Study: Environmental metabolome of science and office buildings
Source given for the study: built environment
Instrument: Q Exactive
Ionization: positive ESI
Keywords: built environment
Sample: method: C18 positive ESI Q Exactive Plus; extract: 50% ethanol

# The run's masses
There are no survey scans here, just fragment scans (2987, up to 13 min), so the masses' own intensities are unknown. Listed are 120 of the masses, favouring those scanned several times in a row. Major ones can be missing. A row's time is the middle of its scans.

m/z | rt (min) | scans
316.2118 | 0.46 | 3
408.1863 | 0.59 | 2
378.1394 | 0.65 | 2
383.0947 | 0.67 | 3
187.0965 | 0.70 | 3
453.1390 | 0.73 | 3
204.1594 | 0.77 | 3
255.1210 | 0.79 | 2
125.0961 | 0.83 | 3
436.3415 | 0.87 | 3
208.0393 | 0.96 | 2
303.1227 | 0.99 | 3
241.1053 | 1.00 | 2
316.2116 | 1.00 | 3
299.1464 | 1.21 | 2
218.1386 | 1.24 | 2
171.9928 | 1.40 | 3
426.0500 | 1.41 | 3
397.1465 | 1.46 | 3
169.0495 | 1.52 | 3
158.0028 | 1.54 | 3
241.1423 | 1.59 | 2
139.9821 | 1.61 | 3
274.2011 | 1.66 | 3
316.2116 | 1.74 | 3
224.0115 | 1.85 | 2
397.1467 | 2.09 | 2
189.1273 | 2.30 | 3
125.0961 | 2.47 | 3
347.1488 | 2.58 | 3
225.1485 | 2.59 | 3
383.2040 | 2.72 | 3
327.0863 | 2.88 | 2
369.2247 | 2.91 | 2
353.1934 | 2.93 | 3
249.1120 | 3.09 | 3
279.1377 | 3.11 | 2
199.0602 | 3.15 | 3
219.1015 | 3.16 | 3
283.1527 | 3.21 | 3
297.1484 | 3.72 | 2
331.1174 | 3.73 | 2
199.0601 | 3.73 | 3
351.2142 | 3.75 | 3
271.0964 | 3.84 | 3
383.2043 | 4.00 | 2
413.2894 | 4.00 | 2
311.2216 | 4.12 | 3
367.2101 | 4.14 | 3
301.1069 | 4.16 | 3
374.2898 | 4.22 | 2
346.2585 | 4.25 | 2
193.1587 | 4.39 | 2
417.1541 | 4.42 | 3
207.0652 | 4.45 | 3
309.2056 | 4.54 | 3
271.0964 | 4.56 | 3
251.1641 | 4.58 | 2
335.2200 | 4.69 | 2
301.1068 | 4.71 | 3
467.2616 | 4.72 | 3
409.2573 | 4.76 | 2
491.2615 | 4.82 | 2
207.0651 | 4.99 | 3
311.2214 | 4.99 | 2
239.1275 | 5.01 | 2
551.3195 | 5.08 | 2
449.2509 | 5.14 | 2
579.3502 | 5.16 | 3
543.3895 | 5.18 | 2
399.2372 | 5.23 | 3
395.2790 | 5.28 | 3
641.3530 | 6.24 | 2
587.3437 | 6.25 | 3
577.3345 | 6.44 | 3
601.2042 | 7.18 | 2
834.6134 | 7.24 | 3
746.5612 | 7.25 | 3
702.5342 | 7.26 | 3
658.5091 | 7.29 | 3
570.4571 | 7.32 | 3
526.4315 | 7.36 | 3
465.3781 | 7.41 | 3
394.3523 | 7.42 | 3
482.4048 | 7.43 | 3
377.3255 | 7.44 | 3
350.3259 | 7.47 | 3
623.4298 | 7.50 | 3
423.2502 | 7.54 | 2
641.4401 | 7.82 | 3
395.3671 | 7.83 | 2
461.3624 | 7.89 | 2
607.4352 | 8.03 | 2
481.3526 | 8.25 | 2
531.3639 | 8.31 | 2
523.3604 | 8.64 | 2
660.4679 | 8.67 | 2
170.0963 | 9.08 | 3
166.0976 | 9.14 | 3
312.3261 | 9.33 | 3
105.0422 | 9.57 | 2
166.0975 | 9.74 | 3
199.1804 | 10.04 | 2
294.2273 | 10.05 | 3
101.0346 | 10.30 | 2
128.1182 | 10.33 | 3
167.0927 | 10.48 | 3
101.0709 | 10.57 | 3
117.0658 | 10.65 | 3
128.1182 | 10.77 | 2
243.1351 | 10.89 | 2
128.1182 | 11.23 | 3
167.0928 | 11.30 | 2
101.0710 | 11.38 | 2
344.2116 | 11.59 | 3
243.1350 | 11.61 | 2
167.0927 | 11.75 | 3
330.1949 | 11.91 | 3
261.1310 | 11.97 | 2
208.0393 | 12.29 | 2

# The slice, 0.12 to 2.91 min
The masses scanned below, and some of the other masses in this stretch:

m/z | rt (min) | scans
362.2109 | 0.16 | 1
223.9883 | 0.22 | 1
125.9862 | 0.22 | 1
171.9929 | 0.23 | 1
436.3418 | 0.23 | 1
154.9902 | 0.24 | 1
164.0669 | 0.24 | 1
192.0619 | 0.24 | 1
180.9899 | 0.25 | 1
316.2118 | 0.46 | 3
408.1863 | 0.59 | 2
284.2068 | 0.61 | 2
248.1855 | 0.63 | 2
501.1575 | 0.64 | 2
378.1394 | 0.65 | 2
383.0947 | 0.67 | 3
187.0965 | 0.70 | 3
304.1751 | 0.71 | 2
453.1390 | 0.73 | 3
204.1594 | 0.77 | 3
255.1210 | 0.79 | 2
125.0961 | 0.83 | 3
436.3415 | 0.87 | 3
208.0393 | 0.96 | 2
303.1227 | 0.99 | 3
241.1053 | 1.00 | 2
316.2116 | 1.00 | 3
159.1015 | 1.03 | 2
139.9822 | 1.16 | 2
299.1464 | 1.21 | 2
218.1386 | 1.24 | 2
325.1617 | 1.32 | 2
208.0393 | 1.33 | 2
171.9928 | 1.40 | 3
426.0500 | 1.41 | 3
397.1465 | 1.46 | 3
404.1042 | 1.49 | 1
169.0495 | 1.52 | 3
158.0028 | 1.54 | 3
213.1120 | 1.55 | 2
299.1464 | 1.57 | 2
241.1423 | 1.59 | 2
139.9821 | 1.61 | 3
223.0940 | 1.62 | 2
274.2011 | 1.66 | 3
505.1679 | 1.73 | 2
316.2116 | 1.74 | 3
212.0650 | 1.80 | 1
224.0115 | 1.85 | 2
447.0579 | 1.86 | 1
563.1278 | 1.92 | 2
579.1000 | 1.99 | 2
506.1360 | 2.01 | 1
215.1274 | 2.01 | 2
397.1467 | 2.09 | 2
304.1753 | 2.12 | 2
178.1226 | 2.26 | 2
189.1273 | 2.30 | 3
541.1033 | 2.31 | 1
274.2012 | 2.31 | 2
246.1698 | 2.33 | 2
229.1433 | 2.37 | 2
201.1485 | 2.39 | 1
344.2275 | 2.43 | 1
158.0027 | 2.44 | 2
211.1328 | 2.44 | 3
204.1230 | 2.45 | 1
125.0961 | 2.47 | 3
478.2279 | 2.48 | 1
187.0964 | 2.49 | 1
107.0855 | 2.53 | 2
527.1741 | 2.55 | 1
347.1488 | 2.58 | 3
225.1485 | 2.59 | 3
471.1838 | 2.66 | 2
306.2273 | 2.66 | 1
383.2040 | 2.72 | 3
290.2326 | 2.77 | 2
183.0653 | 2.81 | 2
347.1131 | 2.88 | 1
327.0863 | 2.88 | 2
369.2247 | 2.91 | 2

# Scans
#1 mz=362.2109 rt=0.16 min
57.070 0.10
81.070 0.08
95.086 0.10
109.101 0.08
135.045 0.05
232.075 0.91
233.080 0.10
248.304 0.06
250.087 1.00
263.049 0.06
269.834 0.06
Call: [M+H]+ of C24H27NO2, probably Octocrylene, CCCCC(CC)COC(=O)C(C#N)=C(c1ccccc1)c1ccccc1. Class: Benzene and substituted derivatives.
Assigned peaks: 57.070: C4H9+ (*CCCC); 81.070: C6H9+; 95.086: C7H11+; 109.101: C8H13+; 135.045: C8H7O2+; 232.075: C16H10NO+ (*C(=O)C(C#N)=C(c1ccccc1)c1ccccc1); 250.087: C16H12NO2+ (*OC(=O)C(C#N)=C(c1ccccc1)c1ccccc1)
Candidates for C24H27NO2 [M+H]+, with the chance of each: Octocrylene, CCCCC(CC)COC(=O)C(C#N)=C(c1ccccc1)c1ccccc1 (0.78); something else (0.22)

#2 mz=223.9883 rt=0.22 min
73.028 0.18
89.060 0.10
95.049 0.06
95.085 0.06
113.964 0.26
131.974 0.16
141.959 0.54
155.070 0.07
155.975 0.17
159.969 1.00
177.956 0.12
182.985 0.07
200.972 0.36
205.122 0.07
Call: Likely inorganic or metal-containing ion. A better scan would help confirm this.

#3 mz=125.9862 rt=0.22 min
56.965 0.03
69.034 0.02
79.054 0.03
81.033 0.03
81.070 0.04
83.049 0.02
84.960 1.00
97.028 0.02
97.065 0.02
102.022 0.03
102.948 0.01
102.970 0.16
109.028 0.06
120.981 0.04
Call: Reads as calcium adduct ion (CaC3H4NO2+).

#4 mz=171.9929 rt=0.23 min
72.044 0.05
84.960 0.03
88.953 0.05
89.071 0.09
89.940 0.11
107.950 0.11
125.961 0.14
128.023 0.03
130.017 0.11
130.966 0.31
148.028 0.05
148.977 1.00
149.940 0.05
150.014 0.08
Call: Likely inorganic or metal-containing ion.

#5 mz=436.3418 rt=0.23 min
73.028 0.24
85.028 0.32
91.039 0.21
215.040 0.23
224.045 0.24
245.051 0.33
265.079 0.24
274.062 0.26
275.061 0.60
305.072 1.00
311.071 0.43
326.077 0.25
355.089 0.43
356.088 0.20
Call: Best ion formula, uncertain: C26H46NO4+. A better scan would help confirm this. Much of the strong signal is not assigned to this ion.

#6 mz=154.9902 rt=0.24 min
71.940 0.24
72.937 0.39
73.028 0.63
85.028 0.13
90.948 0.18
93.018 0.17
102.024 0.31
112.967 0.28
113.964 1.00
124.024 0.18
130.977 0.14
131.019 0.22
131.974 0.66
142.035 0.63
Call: Reads as iron adduct ion (FeC4H7N2O+). A better scan would help confirm this.

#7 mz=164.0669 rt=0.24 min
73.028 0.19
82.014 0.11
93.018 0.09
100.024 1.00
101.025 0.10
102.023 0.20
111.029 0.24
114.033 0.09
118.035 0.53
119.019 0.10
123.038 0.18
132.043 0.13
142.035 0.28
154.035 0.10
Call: Fragments with one fitting formula: 73.028 C3H5O2+.

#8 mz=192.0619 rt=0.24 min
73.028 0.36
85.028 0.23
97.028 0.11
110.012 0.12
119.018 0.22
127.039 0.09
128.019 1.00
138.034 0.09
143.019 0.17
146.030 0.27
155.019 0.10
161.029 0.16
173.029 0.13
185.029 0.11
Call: Fragments with one fitting formula: 127.039 C6H7O3+, 97.028 C5H5O2+, 85.028 C4H5O2+, 73.028 C3H5O2+.

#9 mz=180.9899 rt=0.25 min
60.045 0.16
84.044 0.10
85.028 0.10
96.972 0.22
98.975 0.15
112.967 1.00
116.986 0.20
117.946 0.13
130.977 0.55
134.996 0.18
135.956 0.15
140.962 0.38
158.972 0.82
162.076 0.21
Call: Likely inorganic or metal-containing ion.

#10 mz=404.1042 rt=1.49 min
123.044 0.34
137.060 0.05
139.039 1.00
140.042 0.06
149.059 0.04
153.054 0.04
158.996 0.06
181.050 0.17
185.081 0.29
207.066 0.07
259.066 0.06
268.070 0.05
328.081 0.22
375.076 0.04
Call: Fragments with one fitting formula: 139.039 C7H7O3+, 123.044 C7H7O2+.

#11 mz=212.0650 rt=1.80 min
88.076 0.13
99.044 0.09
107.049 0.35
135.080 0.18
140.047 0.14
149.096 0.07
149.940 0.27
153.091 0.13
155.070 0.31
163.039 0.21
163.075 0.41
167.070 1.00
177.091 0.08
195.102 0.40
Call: Fragments with one fitting formula: 99.044 C5H7O2+, 88.076 C4H10NO+.

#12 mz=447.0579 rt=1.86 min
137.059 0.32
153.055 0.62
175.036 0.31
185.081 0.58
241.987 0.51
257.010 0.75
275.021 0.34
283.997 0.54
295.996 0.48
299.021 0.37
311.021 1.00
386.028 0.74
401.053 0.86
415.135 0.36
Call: Ranked ion formulas (unconfirmed): C16H16N4NaO8S+ 0.08. Precursor loses CH2O2 to 401.053. Fragments with one fitting formula: 153.055 C8H9O3+.

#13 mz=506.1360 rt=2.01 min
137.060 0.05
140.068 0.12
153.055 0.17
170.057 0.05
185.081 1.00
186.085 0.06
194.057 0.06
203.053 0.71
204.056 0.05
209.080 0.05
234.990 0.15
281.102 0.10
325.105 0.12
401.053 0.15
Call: Fragments with one fitting formula: 153.055 C8H9O3+, 137.060 C8H9O2+.

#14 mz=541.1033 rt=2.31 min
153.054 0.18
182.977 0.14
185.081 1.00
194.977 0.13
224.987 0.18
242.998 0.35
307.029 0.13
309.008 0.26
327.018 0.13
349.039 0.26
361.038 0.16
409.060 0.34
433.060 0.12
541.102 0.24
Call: Fragments with one fitting formula: 153.054 C8H9O3+.

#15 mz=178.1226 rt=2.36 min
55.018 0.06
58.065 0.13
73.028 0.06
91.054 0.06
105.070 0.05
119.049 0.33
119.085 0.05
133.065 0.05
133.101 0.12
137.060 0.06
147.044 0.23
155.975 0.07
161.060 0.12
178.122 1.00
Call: Composition C11H16NO+; not identified further.
Assigned peaks: 55.018: C3H3O+; 58.065: C3H8N+; 91.054: C7H7+; 105.070: C8H9+; 119.049: C8H7O+; 119.085: C9H11+; 133.065: C9H9O+; 133.101: C10H13+; 178.122: C11H16NO+ precursor
Candidates for C11H16NO [M]+, with the chance of each: trimethyl(phenacyl)azanium, C[N+](C)(C)CC(=O)c1ccccc1 (0.33); something else (0.67)

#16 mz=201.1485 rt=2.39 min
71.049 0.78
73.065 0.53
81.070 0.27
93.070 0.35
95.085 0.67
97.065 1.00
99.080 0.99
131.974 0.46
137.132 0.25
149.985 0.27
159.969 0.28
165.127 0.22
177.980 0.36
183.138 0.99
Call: Composition C11H21O3+; not identified further.
Assigned peaks: 71.049: C4H7O+; 73.065: C4H9O+; 81.070: C6H9+; 93.070: C7H9+; 95.085: C7H11+; 97.065: C6H9O+; 99.080: C6H11O+; 137.132: C10H17+; 165.127: C11H17O+; 183.138: C11H19O2+

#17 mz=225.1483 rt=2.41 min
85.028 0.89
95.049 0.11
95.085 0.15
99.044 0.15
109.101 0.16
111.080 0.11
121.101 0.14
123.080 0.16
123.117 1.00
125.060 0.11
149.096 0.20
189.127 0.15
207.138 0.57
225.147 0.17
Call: Composition C13H21O3+; not identified further.
Assigned peaks: 85.028: C4H5O2+; 95.049: C6H7O+; 95.085: C7H11+; 99.044: C5H7O2+; 109.101: C8H13+; 111.080: C7H11O+; 123.080: C8H11O+; 123.117: C9H15+; 125.060: C7H9O2+; 149.096: C10H13O+; 189.127: C13H17O+; 207.138: C13H19O2+; 225.147: C13H21O3+ precursor

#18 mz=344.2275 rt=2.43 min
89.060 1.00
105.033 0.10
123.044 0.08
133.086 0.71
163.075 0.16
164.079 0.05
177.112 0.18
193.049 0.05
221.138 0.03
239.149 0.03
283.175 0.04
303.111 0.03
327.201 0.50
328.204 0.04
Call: heptaethylene glycol, OCCOCCOCCOCCOCCOCCOCCO; C14H30O8, [M+NH4]+. No standard was run. Class: Organooxygen compounds.
Assigned peaks: 89.060: C4H9O2+ (*CCOCCO); 105.033: C7H5O+; 123.044: C7H7O2+; 133.086: C6H13O3+ (*CCOCCOCCO); 163.075: C10H11O2+; 177.112: C8H17O4+ (*CCOCCOCCOCCO); 283.175: C12H27O7+ (*OCCOCCOCCOCCOCCOCCO); 327.201: C14H31O8+
Candidates for C14H30O8 [M+NH4]+, with the chance of each: heptaethylene glycol, OCCOCCOCCOCCOCCOCCOCCO (0.94); something else (0.06)

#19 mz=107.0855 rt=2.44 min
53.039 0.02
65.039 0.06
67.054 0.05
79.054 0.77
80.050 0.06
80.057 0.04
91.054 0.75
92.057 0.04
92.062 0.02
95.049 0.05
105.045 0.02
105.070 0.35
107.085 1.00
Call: Composition C8H11+; not identified further. Possibly formed in the source.
Assigned peaks: 65.039: C5H5+; 67.054: C5H7+; 79.054: C6H7+; 91.054: C7H7+; 107.085: C8H11+ precursor

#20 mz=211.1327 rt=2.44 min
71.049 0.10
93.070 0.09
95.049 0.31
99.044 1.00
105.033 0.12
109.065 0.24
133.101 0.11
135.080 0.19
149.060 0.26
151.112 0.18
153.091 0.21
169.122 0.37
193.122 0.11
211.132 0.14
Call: Composition C12H19O3+; not identified further.
Assigned peaks: 71.049: C4H7O+; 93.070: C7H9+; 95.049: C6H7O+; 99.044: C5H7O2+; 105.033: C7H5O+; 109.065: C7H9O+; 133.101: C10H13+; 135.080: C9H11O+; 149.060: C9H9O2+; 151.112: C10H15O+; 153.091: C9H13O2+; 169.122: C10H17O2+; 193.122: C12H17O2+; 211.132: C12H19O3+ precursor

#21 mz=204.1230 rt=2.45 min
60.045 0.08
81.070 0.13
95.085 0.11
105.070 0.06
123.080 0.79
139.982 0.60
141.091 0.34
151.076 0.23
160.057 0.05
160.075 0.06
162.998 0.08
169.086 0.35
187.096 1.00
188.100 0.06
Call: C9H18NO4+; most likely C9H14O4 as [M+NH4]+. No structure assigned.
Assigned peaks: 81.070: C6H9+; 95.085: C7H11+; 105.070: C8H9+; 123.080: C8H11O+; 141.091: C8H13O2+; 151.076: C9H11O2+; 169.086: C9H13O3+; 187.096: C9H15O4+

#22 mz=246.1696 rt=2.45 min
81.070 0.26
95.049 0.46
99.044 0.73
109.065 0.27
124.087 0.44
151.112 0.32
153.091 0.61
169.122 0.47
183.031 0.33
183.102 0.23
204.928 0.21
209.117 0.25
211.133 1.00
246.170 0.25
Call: Composition C12H24NO4+; not identified further.
Assigned peaks: 81.070: C6H9+; 95.049: C6H7O+; 99.044: C5H7O2+; 109.065: C7H9O+; 151.112: C10H15O+; 153.091: C9H13O2+; 169.122: C10H17O2+; 183.102: C10H15O3+; 211.133: C12H19O3+; 246.170: C12H24NO4+ precursor

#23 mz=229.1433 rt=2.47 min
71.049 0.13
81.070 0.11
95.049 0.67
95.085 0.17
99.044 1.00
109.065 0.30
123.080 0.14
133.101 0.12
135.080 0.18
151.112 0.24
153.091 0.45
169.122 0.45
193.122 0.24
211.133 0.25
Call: Composition C12H21O4+; not identified further.
Assigned peaks: 71.049: C4H7O+; 81.070: C6H9+; 95.049: C6H7O+; 95.085: C7H11+; 99.044: C5H7O2+; 109.065: C7H9O+; 123.080: C8H11O+; 133.101: C10H13+; 135.080: C9H11O+; 151.112: C10H15O+; 153.091: C9H13O2+; 169.122: C10H17O2+; 193.122: C12H17O2+; 211.133: C12H19O3+

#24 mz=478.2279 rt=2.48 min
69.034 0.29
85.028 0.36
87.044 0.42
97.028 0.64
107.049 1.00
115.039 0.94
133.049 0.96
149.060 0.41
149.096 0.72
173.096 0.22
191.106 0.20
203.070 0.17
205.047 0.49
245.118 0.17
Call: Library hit: CC(CCc1ccc(O)cc1)OC1OC(COC2OCC(O)(CO)C2O)C(O)C(O)C1O; C21H32O11; [M+NH4]+. Stereochemistry is not determined. Class: Lipids and lipid-like molecules / Fatty Acyls.
Assigned peaks: 69.034: C4H5O+; 85.028: C4H5O2+; 87.044: C4H7O2+; 97.028: C5H5O2+; 107.049: C7H7O+; 115.039: C5H7O3+; 133.049: C5H9O4+; 149.060: C9H9O2+; 149.096: C10H13O+; 173.096: C12H13O+; 191.106: C12H15O2+; 203.070: C12H11O3+; 245.118: C15H17O3+

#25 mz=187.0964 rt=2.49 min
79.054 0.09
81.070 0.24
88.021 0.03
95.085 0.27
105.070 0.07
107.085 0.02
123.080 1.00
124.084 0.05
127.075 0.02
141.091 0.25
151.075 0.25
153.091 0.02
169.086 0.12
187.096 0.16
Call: Appears at about the same time as scan 21, and together they fit one molecule, C9H14O4, as [M+NH4]+ there and [M+H]+ here. That would make the ion C9H15O4+.
Assigned peaks: 79.054: C6H7+; 81.070: C6H9+; 95.085: C7H11+; 105.070: C8H9+; 123.080: C8H11O+; 141.091: C8H13O2+; 151.075: C9H11O2+; 169.086: C9H13O3+; 187.096: C9H15O4+ precursor

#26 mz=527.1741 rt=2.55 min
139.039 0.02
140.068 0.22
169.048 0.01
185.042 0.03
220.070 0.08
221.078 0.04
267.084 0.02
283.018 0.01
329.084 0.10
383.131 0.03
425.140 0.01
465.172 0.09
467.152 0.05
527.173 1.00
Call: C22H32NaO13+; most likely C22H32O13 as [M+Na]+. No structure assigned. Class: Saccharolipids.
Assigned peaks: 139.039: C7H7O3+; 169.048: C6H10NaO4+; 185.042: C6H10NaO5+; 220.070: C10H13NaO4+•; 221.078: C10H14NaO4+; 267.084: C11H16NaO6+; 329.084: C12H18NaO9+; 383.131: C16H24NaO9+; 465.172: C21H30NaO10+; 467.152: C20H28NaO11+; 527.173: C22H32NaO13+ precursor
Candidates for C22H32O13 [M+Na]+, with the chance of each: COc1cc(CCO)cc(OC)c1OC1OC(COC(=O)CC(C)(O)CC(=O)O)C(O)C(O)C1O (in silico) (0.10); COc1cc(CC(O)CO)ccc1OC1OC(COC(=O)CC(C)(O)CC(=O)O)C(O)C(O)C1O (in silico) (0.04); something else (0.86)

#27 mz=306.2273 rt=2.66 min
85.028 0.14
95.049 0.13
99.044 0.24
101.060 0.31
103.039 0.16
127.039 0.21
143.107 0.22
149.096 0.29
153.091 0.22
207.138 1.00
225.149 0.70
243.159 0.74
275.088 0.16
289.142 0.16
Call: C15H32NO5+; most likely C15H28O5 as [M+NH4]+. No structure assigned. A better scan would help confirm this.
Assigned peaks: 85.028: C4H5O2+; 95.049: C6H7O+; 99.044: C5H7O2+; 101.060: C5H9O2+; 103.039: C4H7O3+; 127.039: C6H7O3+; 143.107: C8H15O2+; 149.096: C10H13O+; 153.091: C9H13O2+; 207.138: C13H19O2+; 225.149: C13H21O3+; 243.159: C13H23O4+

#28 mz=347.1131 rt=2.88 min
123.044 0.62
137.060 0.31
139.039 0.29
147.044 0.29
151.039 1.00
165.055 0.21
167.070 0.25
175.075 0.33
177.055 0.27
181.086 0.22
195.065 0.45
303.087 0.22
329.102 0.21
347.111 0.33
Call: C18H19O7+; most likely C18H18O7 as [M+H]+. No structure assigned.
Assigned peaks: 123.044: C7H7O2+; 137.060: C8H9O2+; 139.039: C7H7O3+; 147.044: C9H7O2+; 151.039: C8H7O3+; 165.055: C9H9O3+; 167.070: C9H11O3+; 175.075: C11H11O2+; 177.055: C10H9O3+; 181.086: C10H13O3+; 195.065: C10H11O4+; 303.087: C16H15O6+; 329.102: C18H17O6+; 347.111: C18H19O7+ precursor

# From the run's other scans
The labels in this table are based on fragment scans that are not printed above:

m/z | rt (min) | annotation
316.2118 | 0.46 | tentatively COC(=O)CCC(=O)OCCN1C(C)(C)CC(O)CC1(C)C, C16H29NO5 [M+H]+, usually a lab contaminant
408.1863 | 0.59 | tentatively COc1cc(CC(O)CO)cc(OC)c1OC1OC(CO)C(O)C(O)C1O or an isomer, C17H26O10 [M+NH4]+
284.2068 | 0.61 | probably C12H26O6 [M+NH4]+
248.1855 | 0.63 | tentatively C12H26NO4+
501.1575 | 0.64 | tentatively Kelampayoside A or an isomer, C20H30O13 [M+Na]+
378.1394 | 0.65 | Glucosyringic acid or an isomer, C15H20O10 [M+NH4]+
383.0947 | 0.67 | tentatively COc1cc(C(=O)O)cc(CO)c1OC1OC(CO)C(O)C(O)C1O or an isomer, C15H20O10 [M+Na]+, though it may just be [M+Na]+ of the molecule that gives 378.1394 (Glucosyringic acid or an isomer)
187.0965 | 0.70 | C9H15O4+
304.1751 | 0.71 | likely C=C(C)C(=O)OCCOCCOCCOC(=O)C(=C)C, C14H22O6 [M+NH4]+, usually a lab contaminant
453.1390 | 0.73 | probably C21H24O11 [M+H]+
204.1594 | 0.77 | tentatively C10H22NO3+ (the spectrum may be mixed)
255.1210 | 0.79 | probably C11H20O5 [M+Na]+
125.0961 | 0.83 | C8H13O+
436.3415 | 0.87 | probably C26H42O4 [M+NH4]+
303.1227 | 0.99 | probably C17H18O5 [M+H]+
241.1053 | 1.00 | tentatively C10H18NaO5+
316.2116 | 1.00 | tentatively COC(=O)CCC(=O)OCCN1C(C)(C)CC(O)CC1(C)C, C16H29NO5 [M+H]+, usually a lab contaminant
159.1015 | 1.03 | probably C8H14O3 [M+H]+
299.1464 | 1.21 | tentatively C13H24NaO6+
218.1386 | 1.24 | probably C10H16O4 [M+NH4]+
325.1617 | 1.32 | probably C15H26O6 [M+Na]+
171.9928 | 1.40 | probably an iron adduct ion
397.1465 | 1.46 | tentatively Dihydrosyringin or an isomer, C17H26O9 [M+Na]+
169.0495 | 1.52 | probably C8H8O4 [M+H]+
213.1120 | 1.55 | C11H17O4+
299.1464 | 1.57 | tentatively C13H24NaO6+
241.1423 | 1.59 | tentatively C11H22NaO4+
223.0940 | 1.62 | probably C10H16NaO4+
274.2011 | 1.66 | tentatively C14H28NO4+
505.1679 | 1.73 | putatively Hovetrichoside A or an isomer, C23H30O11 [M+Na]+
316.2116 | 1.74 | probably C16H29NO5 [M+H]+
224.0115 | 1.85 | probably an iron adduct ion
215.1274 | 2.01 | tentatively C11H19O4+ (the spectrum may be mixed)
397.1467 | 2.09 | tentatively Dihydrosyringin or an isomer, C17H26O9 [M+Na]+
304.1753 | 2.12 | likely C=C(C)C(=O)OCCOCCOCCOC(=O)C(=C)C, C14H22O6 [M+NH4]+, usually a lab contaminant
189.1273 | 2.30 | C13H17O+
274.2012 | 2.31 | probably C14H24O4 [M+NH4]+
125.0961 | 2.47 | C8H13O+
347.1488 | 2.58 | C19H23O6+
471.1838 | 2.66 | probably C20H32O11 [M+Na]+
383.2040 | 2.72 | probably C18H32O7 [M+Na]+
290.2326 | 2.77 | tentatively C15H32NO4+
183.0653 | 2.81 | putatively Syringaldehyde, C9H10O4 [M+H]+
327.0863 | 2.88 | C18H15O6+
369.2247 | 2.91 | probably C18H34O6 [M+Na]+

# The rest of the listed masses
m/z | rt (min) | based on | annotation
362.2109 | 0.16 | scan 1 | likely Octocrylene, C24H27NO2 [M+H]+, usually a lab contaminant
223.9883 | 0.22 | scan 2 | probably an inorganic or metal-containing ion
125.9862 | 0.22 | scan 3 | probably a calcium adduct ion
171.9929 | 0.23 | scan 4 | probably an inorganic or metal-containing ion
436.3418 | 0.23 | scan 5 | tentatively C26H46NO4+ (the spectrum may be mixed)
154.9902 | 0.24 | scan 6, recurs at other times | probably an iron adduct ion (perhaps background, or a peak's tail)
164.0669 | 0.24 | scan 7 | unknown
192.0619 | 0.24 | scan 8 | unknown
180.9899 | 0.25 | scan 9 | probably an inorganic or metal-containing ion
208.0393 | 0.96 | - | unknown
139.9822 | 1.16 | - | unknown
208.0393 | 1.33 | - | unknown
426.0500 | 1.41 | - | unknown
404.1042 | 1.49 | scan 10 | unknown
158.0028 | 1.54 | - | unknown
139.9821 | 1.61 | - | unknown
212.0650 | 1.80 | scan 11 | unknown
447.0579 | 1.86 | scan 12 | unknown
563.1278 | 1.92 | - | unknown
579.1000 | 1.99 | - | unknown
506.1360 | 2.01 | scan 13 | unknown
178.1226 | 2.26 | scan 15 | C11H16NO+
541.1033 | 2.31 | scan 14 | unknown
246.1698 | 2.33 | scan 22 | C12H24NO4+
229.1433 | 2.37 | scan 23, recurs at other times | C12H21O4+ (perhaps background, or a peak's tail)
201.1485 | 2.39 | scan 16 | C11H21O3+
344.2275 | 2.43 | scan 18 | heptaethylene glycol, C14H30O8 [M+NH4]+, usually a lab contaminant
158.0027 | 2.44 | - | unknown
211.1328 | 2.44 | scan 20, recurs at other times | C12H19O3+ (perhaps background, or a peak's tail)
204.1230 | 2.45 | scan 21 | probably C9H14O4 [M+NH4]+
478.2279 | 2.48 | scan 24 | putatively CC(CCc1ccc(O)cc1)OC1OC(COC2OCC(O)(CO)C2O)C(O)C(O)C1O or an isomer, C21H32O11 [M+NH4]+
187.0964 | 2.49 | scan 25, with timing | probably [M+H]+ of the molecule that gives 204.1230 (C9H14O4)
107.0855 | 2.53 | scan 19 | C8H11+
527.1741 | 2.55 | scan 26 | probably C22H32O13 [M+Na]+
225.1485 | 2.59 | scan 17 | C13H21O3+
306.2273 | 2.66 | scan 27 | probably C15H28O5 [M+NH4]+
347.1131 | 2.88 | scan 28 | probably C18H18O7 [M+H]+

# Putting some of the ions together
- At 2.45 min, 2 masses probably come from one molecule, C9H14O4: 204.1230 [M+NH4]+ and 187.0964 [M+H]+.